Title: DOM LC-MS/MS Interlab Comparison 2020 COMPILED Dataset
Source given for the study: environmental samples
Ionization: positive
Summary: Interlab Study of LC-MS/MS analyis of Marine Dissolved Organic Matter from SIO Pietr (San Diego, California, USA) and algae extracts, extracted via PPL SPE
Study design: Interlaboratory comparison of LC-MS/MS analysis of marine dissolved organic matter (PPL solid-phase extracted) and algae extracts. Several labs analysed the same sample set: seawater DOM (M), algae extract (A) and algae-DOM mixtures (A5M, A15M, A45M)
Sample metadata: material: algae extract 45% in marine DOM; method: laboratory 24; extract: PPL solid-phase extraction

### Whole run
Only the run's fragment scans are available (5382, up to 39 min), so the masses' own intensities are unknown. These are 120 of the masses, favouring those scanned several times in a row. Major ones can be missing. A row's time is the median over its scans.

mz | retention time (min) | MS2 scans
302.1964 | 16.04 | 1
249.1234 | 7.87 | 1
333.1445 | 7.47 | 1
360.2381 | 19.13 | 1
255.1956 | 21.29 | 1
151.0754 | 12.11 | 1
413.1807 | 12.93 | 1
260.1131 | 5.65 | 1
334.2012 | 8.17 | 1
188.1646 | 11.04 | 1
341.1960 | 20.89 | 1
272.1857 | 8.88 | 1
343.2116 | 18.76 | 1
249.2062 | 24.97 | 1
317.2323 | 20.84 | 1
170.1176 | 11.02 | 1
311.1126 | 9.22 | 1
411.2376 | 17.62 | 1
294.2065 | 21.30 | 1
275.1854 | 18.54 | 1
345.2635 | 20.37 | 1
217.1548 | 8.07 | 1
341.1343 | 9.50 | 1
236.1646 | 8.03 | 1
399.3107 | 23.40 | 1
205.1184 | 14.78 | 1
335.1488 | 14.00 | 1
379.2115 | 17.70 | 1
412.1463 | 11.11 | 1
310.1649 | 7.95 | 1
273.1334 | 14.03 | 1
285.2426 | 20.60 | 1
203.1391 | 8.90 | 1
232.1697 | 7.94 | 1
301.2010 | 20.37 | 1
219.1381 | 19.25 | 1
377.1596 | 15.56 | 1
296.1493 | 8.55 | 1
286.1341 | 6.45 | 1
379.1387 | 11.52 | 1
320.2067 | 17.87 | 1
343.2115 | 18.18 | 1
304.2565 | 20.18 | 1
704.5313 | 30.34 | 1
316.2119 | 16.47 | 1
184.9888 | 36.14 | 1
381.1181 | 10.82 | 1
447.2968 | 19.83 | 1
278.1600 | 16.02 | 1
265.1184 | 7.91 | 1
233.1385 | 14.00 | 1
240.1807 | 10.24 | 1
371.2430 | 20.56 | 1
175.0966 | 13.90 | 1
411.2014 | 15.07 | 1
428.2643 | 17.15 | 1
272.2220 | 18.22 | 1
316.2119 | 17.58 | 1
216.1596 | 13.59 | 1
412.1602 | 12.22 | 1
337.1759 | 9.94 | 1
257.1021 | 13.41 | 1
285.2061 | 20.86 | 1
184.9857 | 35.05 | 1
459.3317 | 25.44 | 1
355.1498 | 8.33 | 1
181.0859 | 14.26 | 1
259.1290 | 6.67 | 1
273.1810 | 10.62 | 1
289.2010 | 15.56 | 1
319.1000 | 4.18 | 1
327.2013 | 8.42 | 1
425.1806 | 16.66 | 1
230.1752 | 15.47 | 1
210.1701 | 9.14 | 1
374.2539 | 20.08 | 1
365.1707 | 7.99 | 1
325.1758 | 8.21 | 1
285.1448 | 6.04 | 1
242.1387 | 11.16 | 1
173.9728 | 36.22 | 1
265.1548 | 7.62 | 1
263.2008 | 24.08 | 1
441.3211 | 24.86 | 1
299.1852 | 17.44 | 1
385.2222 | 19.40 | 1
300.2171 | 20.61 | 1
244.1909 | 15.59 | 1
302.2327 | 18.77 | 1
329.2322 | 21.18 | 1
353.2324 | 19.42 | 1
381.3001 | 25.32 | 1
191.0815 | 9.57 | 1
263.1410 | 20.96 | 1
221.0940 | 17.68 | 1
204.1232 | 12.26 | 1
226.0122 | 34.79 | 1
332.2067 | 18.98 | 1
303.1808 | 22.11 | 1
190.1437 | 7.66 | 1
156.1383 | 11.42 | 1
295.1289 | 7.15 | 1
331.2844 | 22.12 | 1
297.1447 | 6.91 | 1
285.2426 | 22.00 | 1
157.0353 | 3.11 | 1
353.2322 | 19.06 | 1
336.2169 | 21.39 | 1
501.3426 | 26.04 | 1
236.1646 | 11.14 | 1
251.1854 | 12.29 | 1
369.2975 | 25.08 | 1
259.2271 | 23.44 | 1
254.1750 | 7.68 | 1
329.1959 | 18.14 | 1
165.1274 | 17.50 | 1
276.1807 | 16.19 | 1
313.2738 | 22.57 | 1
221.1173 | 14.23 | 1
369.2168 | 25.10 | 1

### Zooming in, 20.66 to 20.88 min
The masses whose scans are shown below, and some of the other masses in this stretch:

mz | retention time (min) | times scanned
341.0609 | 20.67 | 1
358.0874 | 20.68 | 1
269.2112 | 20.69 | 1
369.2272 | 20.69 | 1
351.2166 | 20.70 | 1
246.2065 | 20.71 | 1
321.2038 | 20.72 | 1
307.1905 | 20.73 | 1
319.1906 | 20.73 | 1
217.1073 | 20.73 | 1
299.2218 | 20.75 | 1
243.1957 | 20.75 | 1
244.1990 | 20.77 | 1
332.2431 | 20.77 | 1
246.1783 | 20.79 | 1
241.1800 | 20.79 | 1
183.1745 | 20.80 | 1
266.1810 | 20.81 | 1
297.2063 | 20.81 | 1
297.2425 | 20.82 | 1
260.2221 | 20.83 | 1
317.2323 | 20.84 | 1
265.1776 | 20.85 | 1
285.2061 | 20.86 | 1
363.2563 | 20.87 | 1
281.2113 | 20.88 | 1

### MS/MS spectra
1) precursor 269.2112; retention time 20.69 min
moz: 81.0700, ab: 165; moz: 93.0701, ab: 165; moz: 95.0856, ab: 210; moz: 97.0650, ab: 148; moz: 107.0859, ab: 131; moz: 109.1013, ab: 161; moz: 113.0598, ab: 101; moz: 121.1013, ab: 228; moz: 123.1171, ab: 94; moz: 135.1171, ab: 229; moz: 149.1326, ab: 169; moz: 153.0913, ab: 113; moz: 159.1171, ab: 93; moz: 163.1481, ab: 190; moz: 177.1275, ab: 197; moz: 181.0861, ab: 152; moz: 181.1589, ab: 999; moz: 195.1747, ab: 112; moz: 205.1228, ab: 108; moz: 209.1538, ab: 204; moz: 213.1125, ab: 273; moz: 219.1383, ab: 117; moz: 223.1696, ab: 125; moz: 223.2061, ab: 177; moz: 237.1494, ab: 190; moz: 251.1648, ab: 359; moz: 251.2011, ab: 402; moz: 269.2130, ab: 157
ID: Composition C16H29O3+; not identified further. Confidence 0.95.
Fragment ions:
269.2130 = C16H29O3+ (precursor)
251.2011 = C16H27O2+ (H2O lost)
223.2061 = C15H27O+ (CH2O2 lost)
223.1696 = C14H23O2+ (C2H6O lost)
209.1538 = C13H21O2+ (C3H8O lost)
195.1747 = C13H23O+ (C3H6O2 lost)
181.1589 = C12H21O+ (C4H8O2 lost)
163.1481 = C12H19+ (C4H10O3 lost)
153.0913 = C9H13O2+ (C7H16O lost)
149.1326 = C11H17+ (C5H12O3 lost)
135.1171 = C10H15+ (C6H14O3 lost)
123.1171 = C9H15+ (C7H14O3 lost)
121.1013 = C9H13+ (C7H16O3 lost)
113.0598 = C6H9O2+ (C10H20O lost)
109.1013 = C8H13+ (C8H16O3 lost)
107.0859 = C8H11+ (C8H18O3 lost)
97.0650 = C6H9O+ (C10H20O2 lost)
95.0856 = C7H11+ (C9H18O3 lost)
93.0701 = C7H9+ (C9H20O3 lost)
81.0700 = C6H9+ (C10H20O3 lost)

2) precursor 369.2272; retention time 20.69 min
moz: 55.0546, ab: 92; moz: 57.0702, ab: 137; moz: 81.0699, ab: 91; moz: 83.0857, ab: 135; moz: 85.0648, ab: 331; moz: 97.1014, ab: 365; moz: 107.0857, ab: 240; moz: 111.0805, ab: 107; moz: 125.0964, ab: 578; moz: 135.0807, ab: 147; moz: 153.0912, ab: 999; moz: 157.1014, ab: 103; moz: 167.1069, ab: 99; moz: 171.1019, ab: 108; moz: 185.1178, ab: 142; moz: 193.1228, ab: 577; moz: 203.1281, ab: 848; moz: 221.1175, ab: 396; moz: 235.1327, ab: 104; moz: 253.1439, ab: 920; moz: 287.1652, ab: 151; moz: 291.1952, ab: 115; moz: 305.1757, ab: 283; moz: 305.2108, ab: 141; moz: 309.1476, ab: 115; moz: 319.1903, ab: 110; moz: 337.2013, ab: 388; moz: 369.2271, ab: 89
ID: Composition C20H33O6+; not identified further. Confidence 0.97.
Fragment ions:
369.2271 = C20H33O6+ (precursor)
337.2013 = C19H29O5+ (CH4O lost)
319.1903 = C19H27O4+
305.2108 = C19H29O3+ (CH2O2 + H2O lost)
305.1757 = C18H25O4+
291.1952 = C18H27O3+ (C2H6O3 lost)
287.1652 = C18H23O3+
253.1439 = C14H21O4+ (C6H12O2 lost)
235.1327 = C14H19O3+ (C6H14O3 lost)
221.1175 = C13H17O3+ (C7H16O3 lost)
203.1281 = C10H19O4+ (C10H14O2 lost)
193.1228 = C12H17O2+ (C8H16O4 lost)
185.1178 = C10H17O3+ (C10H16O3 lost)
171.1019 = C9H15O3+ (C11H18O3 lost)
167.1069 = C10H15O2+
157.1014 = C12H13+
153.0912 = C9H13O2+
135.0807 = C9H11O+
125.0964 = C8H13O+
111.0805 = C7H11O+
107.0857 = C8H11+
97.1014 = C7H13+
85.0648 = C5H9O+
83.0857 = C6H11+
81.0699 = C6H9+
57.0702 = C4H9+
55.0546 = C4H7+

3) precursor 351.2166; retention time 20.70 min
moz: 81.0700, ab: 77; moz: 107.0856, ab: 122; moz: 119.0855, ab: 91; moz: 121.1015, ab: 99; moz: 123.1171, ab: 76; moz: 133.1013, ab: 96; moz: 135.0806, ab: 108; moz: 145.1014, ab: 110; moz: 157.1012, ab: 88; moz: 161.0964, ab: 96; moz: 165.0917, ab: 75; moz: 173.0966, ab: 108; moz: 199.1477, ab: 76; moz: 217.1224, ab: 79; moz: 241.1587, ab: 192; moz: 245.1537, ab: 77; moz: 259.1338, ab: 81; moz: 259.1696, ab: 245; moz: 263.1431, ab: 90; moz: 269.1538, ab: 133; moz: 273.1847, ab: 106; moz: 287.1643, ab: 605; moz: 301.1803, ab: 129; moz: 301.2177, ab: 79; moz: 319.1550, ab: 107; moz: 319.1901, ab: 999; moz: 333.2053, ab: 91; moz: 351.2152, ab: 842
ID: C20H31O5+; most likely C20H30O5 as [M+H]+. No structure assigned. Confidence 0.83.
Fragment ions:
351.2152 = C20H31O5+ (precursor)
319.1901 = C19H27O4+ (CH4O lost)
301.1803 = C19H25O3+
287.1643 = C18H23O3+
273.1847 = C18H25O2+ (C2H6O3 lost)
269.1538 = C18H21O2+
263.1431 = C19H19O+
259.1696 = C17H23O2+ (C3H8O3 lost)
245.1537 = C16H21O2+ (C4H10O3 lost)
241.1587 = C17H21O+
217.1224 = C14H17O2+ (C6H14O3 lost)
199.1477 = C15H19+ (C5H12O5 lost)
173.0966 = C12H13O+ (C8H18O4 lost)
165.0917 = C10H13O2+ (C10H18O3 lost)
161.0964 = C11H13O+ (C9H18O4 lost)
157.1012 = C12H13+ (C8H18O5 lost)
145.1014 = C11H13+
135.0806 = C9H11O+
133.1013 = C10H13+
123.1171 = C9H15+
121.1015 = C9H13+
119.0855 = C9H11+
107.0856 = C8H11+
81.0700 = C6H9+

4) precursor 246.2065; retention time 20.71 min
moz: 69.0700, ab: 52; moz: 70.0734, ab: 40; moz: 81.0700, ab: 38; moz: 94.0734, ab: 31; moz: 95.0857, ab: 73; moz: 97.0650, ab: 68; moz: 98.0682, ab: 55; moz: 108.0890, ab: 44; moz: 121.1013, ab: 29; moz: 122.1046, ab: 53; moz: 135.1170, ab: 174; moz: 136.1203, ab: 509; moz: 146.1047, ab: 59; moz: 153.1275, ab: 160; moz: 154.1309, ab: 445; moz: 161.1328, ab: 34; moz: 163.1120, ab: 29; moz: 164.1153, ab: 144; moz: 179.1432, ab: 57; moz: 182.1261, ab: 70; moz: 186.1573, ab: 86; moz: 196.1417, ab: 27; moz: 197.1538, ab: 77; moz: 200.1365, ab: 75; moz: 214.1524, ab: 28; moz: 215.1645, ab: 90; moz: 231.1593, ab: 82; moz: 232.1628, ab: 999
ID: C13H28NO3+; most likely C13H24O3 as [M+NH4]+. No structure assigned. Some main peaks are unassigned, so the spectrum may be mixed.

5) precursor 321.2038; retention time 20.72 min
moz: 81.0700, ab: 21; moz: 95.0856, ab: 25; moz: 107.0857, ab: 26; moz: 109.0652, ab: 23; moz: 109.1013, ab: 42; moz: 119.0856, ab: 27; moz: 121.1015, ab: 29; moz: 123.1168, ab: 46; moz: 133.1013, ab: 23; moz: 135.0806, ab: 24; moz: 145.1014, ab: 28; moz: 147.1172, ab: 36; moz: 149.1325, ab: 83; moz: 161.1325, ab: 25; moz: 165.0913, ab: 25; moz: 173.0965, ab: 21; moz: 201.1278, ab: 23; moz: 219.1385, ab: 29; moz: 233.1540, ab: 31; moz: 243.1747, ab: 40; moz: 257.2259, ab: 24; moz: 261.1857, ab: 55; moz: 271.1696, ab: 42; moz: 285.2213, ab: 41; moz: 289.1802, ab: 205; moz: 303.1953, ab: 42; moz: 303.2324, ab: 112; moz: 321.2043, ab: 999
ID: Composition C17H30NaO4+; not identified further. This ion alone may not settle the call. Confidence 0.96.
Fragment ions:
321.2043 = C17H30NaO4+ (precursor)
261.1857 = C17H25O2+
243.1747 = C17H23O+
233.1540 = C15H21O2+
219.1385 = C14H19O2+
201.1278 = C14H17O+
173.0965 = C12H13O+
165.0913 = C10H13O2+
161.1325 = C12H17+
149.1325 = C11H17+ (C6H13NaO4 lost)
147.1172 = C11H15+
145.1014 = C11H13+
135.0806 = C9H11O+
133.1013 = C10H13+
123.1168 = C9H15+ (C8H15NaO4 lost)
121.1015 = C9H13+
119.0856 = C9H11+
109.1013 = C8H13+
109.0652 = C7H9O+
107.0857 = C8H11+
95.0856 = C7H11+
81.0700 = C6H9+

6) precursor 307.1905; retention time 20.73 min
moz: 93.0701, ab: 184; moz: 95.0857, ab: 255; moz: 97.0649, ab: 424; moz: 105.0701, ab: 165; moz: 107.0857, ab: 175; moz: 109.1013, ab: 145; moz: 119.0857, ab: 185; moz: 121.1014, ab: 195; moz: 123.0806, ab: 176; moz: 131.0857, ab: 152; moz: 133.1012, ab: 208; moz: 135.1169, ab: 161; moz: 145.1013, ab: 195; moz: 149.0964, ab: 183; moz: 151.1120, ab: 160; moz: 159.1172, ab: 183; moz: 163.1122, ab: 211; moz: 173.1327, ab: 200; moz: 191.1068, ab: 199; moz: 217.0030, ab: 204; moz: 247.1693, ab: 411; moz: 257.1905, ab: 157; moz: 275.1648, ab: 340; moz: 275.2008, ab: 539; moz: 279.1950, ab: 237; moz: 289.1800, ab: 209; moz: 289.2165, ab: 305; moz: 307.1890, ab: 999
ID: Composition C18H27O4+; not identified further. Confidence 1.00.
Fragment ions:
307.1890 = C18H27O4+ (precursor)
289.1800 = C18H25O3+ (H2O lost)
279.1950 = C17H27O3+ (CO lost)
275.1648 = C17H23O3+ (CH4O lost)
247.1693 = C16H23O2+ (C2H4O2 lost)
191.1068 = C12H15O2+ (C6H12O2 lost)
173.1327 = C13H17+ (C5H10O4 lost)
163.1122 = C11H15O+ (C7H12O3 lost)
159.1172 = C12H15+ (C6H12O4 lost)
151.1120 = C10H15O+ (C8H12O3 lost)
149.0964 = C10H13O+ (C8H14O3 lost)
145.1013 = C11H13+ (C7H14O4 lost)
135.1169 = C10H15+ (C8H12O4 lost)
133.1012 = C10H13+ (C8H14O4 lost)
131.0857 = C10H11+ (C8H16O4 lost)
123.0806 = C8H11O+ (C10H16O3 lost)
121.1014 = C9H13+ (C9H14O4 lost)
119.0857 = C9H11+ (C9H16O4 lost)
109.1013 = C8H13+ (C10H14O4 lost)
107.0857 = C8H11+
105.0701 = C8H9+
97.0649 = C6H9O+
95.0857 = C7H11+
93.0701 = C7H9+

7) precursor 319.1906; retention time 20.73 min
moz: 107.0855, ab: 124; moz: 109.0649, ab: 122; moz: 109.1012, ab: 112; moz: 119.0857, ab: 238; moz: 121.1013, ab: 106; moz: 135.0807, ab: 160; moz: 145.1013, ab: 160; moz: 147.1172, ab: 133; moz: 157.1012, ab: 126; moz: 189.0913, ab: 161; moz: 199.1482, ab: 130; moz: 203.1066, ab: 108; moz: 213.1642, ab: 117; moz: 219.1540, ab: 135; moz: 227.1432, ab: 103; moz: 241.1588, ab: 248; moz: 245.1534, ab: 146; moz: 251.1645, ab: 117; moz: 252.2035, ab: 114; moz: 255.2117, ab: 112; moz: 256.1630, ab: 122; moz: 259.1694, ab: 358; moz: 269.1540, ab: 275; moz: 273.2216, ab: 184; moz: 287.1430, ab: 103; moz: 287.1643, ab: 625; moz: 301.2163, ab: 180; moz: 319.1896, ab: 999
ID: Composition C19H27O4+; not identified further. Confidence 1.00.
Fragment ions:
319.1896 = C19H27O4+ (precursor)
287.1643 = C18H23O3+ (CH4O lost)
269.1540 = C18H21O2+
259.1694 = C17H23O2+ (C2H4O2 lost)
251.1645 = C15H23O3+ (C4H4O lost)
245.1534 = C16H21O2+ (C3H6O2 lost)
241.1588 = C17H21O+ (C2H6O3 lost)
227.1432 = C16H19O+ (C3H8O3 lost)
213.1642 = C16H21+ (C3H6O4 lost)
203.1066 = C13H15O2+ (C6H12O2 lost)
199.1482 = C15H19+ (C4H8O4 lost)
189.0913 = C12H13O2+ (C7H14O2 lost)
157.1012 = C12H13+ (C7H14O4 lost)
147.1172 = C11H15+ (C8H12O4 lost)
145.1013 = C11H13+ (C8H14O4 lost)
135.0807 = C9H11O+ (C10H16O3 lost)
121.1013 = C9H13+ (C10H14O4 lost)
119.0857 = C9H11+
109.1012 = C8H13+
109.0649 = C7H9O+
107.0855 = C8H11+

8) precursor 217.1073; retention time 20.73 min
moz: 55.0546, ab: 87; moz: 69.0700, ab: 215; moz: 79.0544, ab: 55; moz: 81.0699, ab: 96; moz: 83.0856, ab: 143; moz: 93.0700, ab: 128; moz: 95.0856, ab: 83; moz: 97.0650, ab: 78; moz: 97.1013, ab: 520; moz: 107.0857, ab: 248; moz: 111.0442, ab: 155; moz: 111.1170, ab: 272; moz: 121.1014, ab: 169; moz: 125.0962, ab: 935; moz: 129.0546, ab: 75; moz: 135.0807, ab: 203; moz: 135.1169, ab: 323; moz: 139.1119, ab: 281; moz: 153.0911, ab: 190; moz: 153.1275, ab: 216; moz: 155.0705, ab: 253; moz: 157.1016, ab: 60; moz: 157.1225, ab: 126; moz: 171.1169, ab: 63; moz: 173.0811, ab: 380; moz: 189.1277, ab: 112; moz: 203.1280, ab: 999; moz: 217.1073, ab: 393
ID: Composition C10H17O5+; not identified further. Confidence 0.95.
Fragment ions:
217.1073 = C10H17O5+ (precursor)
173.0811 = C8H13O4+ (C2H4O lost)
155.0705 = C8H11O3+ (C2H6O2 lost)
153.0911 = C9H13O2+ (CH2O2 + H2O lost)
139.1119 = C9H15O+ (CH2O4 lost)
135.0807 = C9H11O+
129.0546 = C6H9O3+ (C4H8O2 lost)
125.0962 = C8H13O+ (C2H4O4 lost)
121.1014 = C9H13+ (CH4O5 lost)
111.1170 = C8H15+ (C2H2O5 lost)
111.0442 = C6H7O2+ (C4H10O3 lost)
107.0857 = C8H11+ (C2H6O5 lost)
97.1013 = C7H13+ (C3H4O5 lost)
97.0650 = C6H9O+ (C4H8O4 lost)
95.0856 = C7H11+ (C3H6O5 lost)
93.0700 = C7H9+ (C3H8O5 lost)
83.0856 = C6H11+ (C4H6O5 lost)
81.0699 = C6H9+ (C4H8O5 lost)
79.0544 = C6H7+ (C4H10O5 lost)
69.0700 = C5H9+ (C5H8O5 lost)
55.0546 = C4H7+ (C6H10O5 lost)

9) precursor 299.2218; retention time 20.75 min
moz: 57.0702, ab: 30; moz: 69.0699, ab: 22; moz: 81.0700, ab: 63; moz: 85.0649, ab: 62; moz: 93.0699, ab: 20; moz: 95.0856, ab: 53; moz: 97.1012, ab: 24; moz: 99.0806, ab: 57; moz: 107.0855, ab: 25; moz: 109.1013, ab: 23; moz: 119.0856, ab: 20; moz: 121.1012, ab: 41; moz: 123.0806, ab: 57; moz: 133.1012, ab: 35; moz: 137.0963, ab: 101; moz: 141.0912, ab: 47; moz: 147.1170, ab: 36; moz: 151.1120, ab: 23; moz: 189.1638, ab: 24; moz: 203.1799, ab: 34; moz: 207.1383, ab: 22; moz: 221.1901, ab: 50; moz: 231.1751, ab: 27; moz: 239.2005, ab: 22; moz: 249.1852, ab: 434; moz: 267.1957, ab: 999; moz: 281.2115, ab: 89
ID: C17H31O4+; most likely C17H30O4 as [M+H]+. No structure assigned. Confidence 0.97.
Fragment ions:
281.2115 = C17H29O3+ (H2O lost)
267.1957 = C16H27O3+ (CH4O lost)
249.1852 = C16H25O2+
221.1901 = C15H25O+ (C2H6O3 lost)
141.0912 = C8H13O2+ (C9H18O2 lost)
137.0963 = C9H13O+ (C8H18O3 lost)
123.0806 = C8H11O+ (C9H20O3 lost)
121.1012 = C9H13+ (C8H18O4 lost)
99.0806 = C6H11O+
95.0856 = C7H11+
85.0649 = C5H9O+
81.0700 = C6H9+

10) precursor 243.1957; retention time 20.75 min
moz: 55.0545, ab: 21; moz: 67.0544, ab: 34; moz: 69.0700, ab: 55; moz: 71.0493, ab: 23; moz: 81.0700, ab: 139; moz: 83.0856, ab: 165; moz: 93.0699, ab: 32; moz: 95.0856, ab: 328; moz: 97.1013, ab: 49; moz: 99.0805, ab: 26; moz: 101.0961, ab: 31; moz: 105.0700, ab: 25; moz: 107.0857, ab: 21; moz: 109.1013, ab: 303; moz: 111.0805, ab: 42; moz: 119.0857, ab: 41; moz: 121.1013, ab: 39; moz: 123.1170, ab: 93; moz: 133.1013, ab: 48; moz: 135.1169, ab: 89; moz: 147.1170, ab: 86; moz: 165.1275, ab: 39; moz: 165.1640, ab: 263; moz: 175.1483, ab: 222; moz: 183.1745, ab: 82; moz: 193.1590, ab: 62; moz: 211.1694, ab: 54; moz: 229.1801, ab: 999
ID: C14H27O3+; most likely C14H26O3 as [M+H]+. No structure assigned. Confidence 0.99.
Structure candidates for C14H26O3 [M+H]+, most likely first:
methyl 11-oxotridecanoate, CCC(=O)CCCCCCCCCC(=O)OC, p=14%
something else, p=86%
Fragment ions:
229.1801 = C13H25O3+ (CH2 lost)
211.1694 = C13H23O2+ (CH4O lost)
193.1590 = C13H21O+
183.1745 = C12H23O+ (C2H4O2 lost)
175.1483 = C13H19+
165.1640 = C12H21+ (C2H6O3 lost)
147.1170 = C11H15+
133.1013 = C10H13+
123.1170 = C9H15+ (C5H12O3 lost)
119.0857 = C9H11+
111.0805 = C7H11O+ (C7H16O2 lost)
109.1013 = C8H13+ (C6H14O3 lost)
97.1013 = C7H13+ (C7H14O3 lost)
95.0856 = C7H11+ (C7H16O3 lost)
83.0856 = C6H11+ (C8H16O3 lost)
81.0700 = C6H9+ (C8H18O3 lost)
69.0700 = C5H9+ (C9H18O3 lost)

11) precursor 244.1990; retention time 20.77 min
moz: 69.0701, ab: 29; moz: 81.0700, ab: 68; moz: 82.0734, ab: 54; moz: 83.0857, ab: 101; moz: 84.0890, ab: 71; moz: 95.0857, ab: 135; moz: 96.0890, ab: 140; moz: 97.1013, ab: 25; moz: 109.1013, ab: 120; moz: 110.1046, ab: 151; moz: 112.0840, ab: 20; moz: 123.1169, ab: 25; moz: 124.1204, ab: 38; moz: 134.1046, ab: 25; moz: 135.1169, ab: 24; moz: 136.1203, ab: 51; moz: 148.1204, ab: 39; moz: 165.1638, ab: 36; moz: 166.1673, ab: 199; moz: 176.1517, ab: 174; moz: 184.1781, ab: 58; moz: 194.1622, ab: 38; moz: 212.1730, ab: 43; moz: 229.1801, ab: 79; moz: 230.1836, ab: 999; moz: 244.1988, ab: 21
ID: Composition C14H27O3+; not identified further. The selected precursor is its M+1 isotope peak.

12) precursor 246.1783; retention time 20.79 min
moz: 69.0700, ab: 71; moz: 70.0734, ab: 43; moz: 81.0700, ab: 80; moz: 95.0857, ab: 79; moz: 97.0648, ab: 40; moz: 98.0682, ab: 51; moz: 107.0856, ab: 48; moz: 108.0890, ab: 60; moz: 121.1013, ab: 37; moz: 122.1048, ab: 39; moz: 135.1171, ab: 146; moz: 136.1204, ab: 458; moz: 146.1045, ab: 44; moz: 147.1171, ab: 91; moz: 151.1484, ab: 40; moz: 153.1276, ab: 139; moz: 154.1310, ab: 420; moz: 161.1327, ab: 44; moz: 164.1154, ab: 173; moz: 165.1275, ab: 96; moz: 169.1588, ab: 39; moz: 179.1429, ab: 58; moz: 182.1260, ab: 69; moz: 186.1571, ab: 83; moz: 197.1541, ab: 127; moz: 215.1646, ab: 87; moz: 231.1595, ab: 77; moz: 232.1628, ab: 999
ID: Best ion formula, uncertain: C13H25O4+. The selected precursor is its M+1 isotope peak.

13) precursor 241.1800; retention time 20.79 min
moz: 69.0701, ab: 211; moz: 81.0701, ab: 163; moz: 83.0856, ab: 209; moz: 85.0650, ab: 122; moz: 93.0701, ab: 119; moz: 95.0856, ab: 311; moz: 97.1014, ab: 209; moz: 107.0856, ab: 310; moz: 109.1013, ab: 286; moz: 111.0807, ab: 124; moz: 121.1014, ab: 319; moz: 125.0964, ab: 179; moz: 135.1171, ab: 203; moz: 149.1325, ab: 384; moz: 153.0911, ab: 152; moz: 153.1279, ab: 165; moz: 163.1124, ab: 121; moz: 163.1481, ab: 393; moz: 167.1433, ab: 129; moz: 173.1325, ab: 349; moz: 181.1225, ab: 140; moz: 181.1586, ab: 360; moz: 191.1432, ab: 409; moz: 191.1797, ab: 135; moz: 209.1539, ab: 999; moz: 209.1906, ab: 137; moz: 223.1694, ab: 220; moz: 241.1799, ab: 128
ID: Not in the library, but it fragments like Methyl jasmonate (CCC=CCC1C(=O)CCC1CC(=O)OC) offset by +16.0313 = +CH4. That gives C14H24O3 ([M+H]+). The link is tentative.
Fragment ions:
241.1799 = C14H25O3+ (precursor)
223.1694 = C14H23O2+ (H2O lost)
209.1539 = C13H21O2+ (CH4O lost)
191.1432 = C13H19O+
181.1586 = C12H21O+ (C2H4O2 lost)
181.1225 = C11H17O2+ (C3H8O lost)
167.1433 = C11H19O+ (C3H6O2 lost)
163.1481 = C12H19+ (C2H6O3 lost)
153.0911 = C9H13O2+ (C5H12O lost)
149.1325 = C11H17+ (C3H8O3 lost)
135.1171 = C10H15+ (C4H10O3 lost)
125.0964 = C8H13O+ (C6H12O2 lost)
121.1014 = C9H13+ (C5H12O3 lost)
111.0807 = C7H11O+ (C7H14O2 lost)
109.1013 = C8H13+ (C6H12O3 lost)
107.0856 = C8H11+ (C6H14O3 lost)
97.1014 = C7H13+ (C7H12O3 lost)
95.0856 = C7H11+ (C7H14O3 lost)
93.0701 = C7H9+ (C7H16O3 lost)
85.0650 = C5H9O+ (C9H16O2 lost)
83.0856 = C6H11+ (C8H14O3 lost)
81.0701 = C6H9+ (C8H16O3 lost)
69.0701 = C5H9+ (C9H16O3 lost)

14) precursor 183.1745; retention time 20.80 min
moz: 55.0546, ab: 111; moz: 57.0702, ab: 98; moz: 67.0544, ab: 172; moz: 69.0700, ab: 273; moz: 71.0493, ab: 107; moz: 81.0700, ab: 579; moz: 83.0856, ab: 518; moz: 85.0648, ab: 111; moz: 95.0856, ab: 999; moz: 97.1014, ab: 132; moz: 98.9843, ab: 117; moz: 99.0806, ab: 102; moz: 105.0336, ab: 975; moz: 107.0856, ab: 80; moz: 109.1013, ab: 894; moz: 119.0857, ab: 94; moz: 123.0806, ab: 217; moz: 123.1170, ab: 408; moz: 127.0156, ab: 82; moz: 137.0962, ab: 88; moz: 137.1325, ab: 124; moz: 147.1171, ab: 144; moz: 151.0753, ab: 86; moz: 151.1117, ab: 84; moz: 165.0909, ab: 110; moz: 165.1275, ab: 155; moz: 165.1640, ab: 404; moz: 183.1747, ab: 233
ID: C12H23O+; most likely C12H22O as [M+H]+. No structure assigned. Confidence 1.00.
Fragment ions:
183.1747 = C12H23O+ (precursor)
165.1640 = C12H21+ (H2O lost)
137.1325 = C10H17+ (C2H6O lost)
123.1170 = C9H15+ (C3H8O lost)
109.1013 = C8H13+ (C4H10O lost)
99.0806 = C6H11O+ (C6H12 lost)
97.1014 = C7H13+ (C5H10O lost)
95.0856 = C7H11+ (C5H12O lost)
85.0648 = C5H9O+ (C7H14 lost)
83.0856 = C6H11+ (C6H12O lost)
81.0700 = C6H9+ (C6H14O lost)
71.0493 = C4H7O+ (C8H16 lost)
69.0700 = C5H9+ (C7H14O lost)
67.0544 = C5H7+ (C7H16O lost)
57.0702 = C4H9+ (C8H14O lost)
55.0546 = C4H7+ (C8H16O lost)

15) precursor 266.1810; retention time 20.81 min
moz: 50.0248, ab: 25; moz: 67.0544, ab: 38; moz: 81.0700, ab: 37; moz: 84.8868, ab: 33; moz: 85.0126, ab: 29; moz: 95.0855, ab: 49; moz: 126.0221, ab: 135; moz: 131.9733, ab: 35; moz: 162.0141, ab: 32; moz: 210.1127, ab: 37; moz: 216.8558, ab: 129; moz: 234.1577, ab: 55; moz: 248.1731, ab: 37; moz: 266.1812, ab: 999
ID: Best ion formula, uncertain: C14H26NaO3+. The selected precursor is its M+1 isotope peak.

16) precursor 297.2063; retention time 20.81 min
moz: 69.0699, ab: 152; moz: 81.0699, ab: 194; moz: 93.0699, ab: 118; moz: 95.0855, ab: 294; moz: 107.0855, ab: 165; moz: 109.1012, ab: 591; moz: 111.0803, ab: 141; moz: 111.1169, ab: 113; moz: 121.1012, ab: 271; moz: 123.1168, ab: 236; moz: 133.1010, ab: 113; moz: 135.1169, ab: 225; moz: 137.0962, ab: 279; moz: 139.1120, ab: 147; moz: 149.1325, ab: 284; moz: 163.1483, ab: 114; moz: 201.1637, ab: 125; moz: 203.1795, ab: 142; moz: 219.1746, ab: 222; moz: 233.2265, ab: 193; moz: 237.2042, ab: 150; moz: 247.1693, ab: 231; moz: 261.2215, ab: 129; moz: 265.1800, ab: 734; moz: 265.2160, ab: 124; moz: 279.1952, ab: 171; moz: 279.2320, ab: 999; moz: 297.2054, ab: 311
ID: Composition C17H29O4+; not identified further. Confidence 0.91.
Fragment ions:
297.2054 = C17H29O4+ (precursor)
279.1952 = C17H27O3+ (H2O lost)
265.1800 = C16H25O3+ (CH4O lost)
247.1693 = C16H23O2+
219.1746 = C15H23O+ (C2H6O3 lost)
203.1795 = C15H23+ (C2H6O4 lost)
201.1637 = C15H21+
163.1483 = C12H19+ (C5H10O4 lost)
149.1325 = C11H17+ (C6H12O4 lost)
139.1120 = C9H15O+ (C8H14O3 lost)
137.0962 = C9H13O+ (C8H16O3 lost)
135.1169 = C10H15+ (C7H14O4 lost)
133.1010 = C10H13+ (C7H16O4 lost)
123.1168 = C9H15+ (C8H14O4 lost)
121.1012 = C9H13+ (C8H16O4 lost)
111.1169 = C8H15+ (C9H14O4 lost)
111.0803 = C7H11O+ (C10H18O3 lost)
109.1012 = C8H13+ (C9H16O4 lost)
107.0855 = C8H11+ (C9H18O4 lost)
95.0855 = C7H11+
93.0699 = C7H9+
81.0699 = C6H9+
69.0699 = C5H9+

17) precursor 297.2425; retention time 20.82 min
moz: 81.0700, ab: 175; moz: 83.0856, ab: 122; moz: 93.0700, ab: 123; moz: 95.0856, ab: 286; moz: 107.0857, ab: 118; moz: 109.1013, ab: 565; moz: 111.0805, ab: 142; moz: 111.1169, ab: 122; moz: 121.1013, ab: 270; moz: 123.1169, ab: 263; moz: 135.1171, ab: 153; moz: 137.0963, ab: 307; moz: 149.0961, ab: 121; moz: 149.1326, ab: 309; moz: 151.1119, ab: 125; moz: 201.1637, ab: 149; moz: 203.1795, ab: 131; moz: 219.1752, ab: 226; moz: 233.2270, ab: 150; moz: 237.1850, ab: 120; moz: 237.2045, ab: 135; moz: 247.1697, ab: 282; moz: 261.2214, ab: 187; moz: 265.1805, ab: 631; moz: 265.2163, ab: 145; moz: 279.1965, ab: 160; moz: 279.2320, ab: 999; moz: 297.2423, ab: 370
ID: Composition C18H33O3+; not identified further. Confidence 1.00.
Fragment ions:
297.2423 = C18H33O3+ (precursor)
279.2320 = C18H31O2+ (H2O lost)
265.2163 = C17H29O2+ (CH4O lost)
261.2214 = C18H29O+ (2 H2O lost)
237.1850 = C15H25O2+ (C3H8O lost)
233.2270 = C17H29+ (CH2O2 + H2O lost)
219.1752 = C15H23O+
203.1795 = C15H23+
201.1637 = C15H21+
151.1119 = C10H15O+ (C8H18O2 lost)
149.1326 = C11H17+ (C7H16O3 lost)
149.0961 = C10H13O+
137.0963 = C9H13O+ (C9H20O2 lost)
135.1171 = C10H15+ (C8H18O3 lost)
123.1169 = C9H15+ (C9H18O3 lost)
121.1013 = C9H13+ (C9H20O3 lost)
111.1169 = C8H15+ (C10H18O3 lost)
111.0805 = C7H11O+ (C11H22O2 lost)
109.1013 = C8H13+ (C10H20O3 lost)
107.0857 = C8H11+ (C10H22O3 lost)
95.0856 = C7H11+
93.0700 = C7H9+
83.0856 = C6H11+
81.0700 = C6H9+

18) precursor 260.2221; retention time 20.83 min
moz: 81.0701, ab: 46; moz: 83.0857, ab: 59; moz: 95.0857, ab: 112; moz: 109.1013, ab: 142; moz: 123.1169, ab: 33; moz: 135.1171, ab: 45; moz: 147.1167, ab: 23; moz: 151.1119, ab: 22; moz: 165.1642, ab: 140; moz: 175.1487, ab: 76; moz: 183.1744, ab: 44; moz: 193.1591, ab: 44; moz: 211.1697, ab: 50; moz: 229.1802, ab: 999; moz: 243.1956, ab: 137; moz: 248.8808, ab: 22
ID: Composition C14H30NO3+; not identified further. Confidence 1.00. Likely class: Fatty Acyls.
Fragment ions:
243.1956 = C14H27O3+ (NH3 lost)
229.1802 = C13H25O3+ (CH5N lost)
211.1697 = C13H23O2+
193.1591 = C13H21O+
183.1744 = C12H23O+ (C2H7NO2 lost)
175.1487 = C13H19+
165.1642 = C12H21+
135.1171 = C10H15+
109.1013 = C8H13+
95.0857 = C7H11+
83.0857 = C6H11+ (C8H19NO3 lost)
81.0701 = C6H9+

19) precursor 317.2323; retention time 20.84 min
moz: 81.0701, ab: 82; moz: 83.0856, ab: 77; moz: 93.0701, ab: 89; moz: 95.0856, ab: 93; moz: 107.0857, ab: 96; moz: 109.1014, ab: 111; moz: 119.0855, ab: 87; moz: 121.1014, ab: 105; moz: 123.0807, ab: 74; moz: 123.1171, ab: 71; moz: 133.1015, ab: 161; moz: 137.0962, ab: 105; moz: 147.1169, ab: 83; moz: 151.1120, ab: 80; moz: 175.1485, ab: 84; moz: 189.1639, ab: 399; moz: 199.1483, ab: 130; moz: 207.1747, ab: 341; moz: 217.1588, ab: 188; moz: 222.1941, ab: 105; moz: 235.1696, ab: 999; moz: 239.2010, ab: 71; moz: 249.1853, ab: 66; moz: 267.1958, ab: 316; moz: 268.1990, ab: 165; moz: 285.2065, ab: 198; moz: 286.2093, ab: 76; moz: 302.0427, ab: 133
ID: C17H33O5+; most likely C17H32O5 as [M+H]+. No structure assigned. Confidence 0.98.
Fragment ions:
285.2065 = C16H29O4+ (CH4O lost)
267.1958 = C16H27O3+
249.1853 = C16H25O2+
239.2010 = C15H27O2+ (C2H6O3 lost)
235.1696 = C15H23O2+
217.1588 = C15H21O+
207.1747 = C14H23O+
199.1483 = C15H19+
189.1639 = C14H21+
151.1120 = C10H15O+
147.1169 = C11H15+
137.0962 = C9H13O+
133.1015 = C10H13+
123.1171 = C9H15+ (C8H18O5 lost)
123.0807 = C8H11O+
121.1014 = C9H13+
119.0855 = C9H11+
109.1014 = C8H13+
107.0857 = C8H11+
95.0856 = C7H11+
93.0701 = C7H9+
83.0856 = C6H11+
81.0701 = C6H9+

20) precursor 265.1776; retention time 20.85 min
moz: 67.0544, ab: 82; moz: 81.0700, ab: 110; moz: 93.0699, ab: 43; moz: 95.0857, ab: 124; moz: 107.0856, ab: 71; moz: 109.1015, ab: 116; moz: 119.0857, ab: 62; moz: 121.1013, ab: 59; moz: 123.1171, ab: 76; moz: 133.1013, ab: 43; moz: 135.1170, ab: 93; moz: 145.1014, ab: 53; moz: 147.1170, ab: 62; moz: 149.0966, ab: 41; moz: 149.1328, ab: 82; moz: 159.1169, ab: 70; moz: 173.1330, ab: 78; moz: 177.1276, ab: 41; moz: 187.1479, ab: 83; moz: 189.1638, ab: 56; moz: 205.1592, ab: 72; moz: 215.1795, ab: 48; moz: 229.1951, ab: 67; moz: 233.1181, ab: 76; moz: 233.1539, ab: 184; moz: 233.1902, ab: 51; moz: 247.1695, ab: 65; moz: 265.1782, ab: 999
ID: Best ion formula, uncertain: C14H26NaO3+. Confidence 0.79.
Fragment ions:
265.1782 = C14H26NaO3+ (precursor)
205.1592 = C14H21O+
189.1638 = C14H21+
187.1479 = C14H19+
177.1276 = C12H17O+
173.1330 = C13H17+
159.1169 = C12H15+
149.1328 = C11H17+
147.1170 = C11H15+
145.1014 = C11H13+
135.1170 = C10H15+
133.1013 = C10H13+
123.1171 = C9H15+ (C5H11NaO3 lost)
121.1013 = C9H13+
119.0857 = C9H11+
109.1015 = C8H13+ (C6H13NaO3 lost)
107.0856 = C8H11+
95.0857 = C7H11+ (C7H15NaO3 lost)
93.0699 = C7H9+
81.0700 = C6H9+ (C8H17NaO3 lost)
67.0544 = C5H7+ (C9H19NaO3 lost)

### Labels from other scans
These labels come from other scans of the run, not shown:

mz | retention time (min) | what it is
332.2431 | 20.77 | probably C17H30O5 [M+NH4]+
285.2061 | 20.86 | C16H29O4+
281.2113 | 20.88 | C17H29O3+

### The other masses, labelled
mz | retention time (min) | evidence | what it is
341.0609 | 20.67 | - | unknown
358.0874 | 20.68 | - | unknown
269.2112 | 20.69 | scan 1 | C16H29O3+
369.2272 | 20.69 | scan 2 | C20H33O6+
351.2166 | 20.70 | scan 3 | probably C20H30O5 [M+H]+
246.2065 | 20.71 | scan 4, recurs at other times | probably C13H24O3 [M+NH4]+ (the spectrum may be mixed) (perhaps background, or a peak's tail)
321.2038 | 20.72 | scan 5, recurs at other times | probably C17H30NaO4+ (perhaps background, or a peak's tail)
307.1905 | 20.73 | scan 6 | C18H27O4+
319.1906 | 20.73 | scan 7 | C19H27O4+
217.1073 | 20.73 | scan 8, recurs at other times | C10H17O5+ (perhaps background, or a peak's tail)
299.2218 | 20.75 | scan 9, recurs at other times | probably C17H30O4 [M+H]+ (perhaps background, or a peak's tail)
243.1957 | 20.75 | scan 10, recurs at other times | probably C14H26O3 [M+H]+ (perhaps background, or a peak's tail)
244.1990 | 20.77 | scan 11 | perhaps an isotope peak of C14H27O3+
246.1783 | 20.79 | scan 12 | perhaps an isotope peak of C13H25O4+
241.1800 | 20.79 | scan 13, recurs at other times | probably C14H24O3 [M+H]+ (perhaps background, or a peak's tail)
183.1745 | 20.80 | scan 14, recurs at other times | probably C12H22O [M+H]+ (perhaps background, or a peak's tail)
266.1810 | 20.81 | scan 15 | perhaps an isotope peak of C14H26NaO3+
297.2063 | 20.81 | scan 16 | C17H29O4+
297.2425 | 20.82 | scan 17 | C18H33O3+
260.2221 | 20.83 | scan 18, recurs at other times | C14H30NO3+ (perhaps background, or a peak's tail)
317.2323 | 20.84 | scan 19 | probably C17H32O5 [M+H]+
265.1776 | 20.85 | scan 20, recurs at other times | tentatively C14H26NaO3+ (perhaps background, or a peak's tail)
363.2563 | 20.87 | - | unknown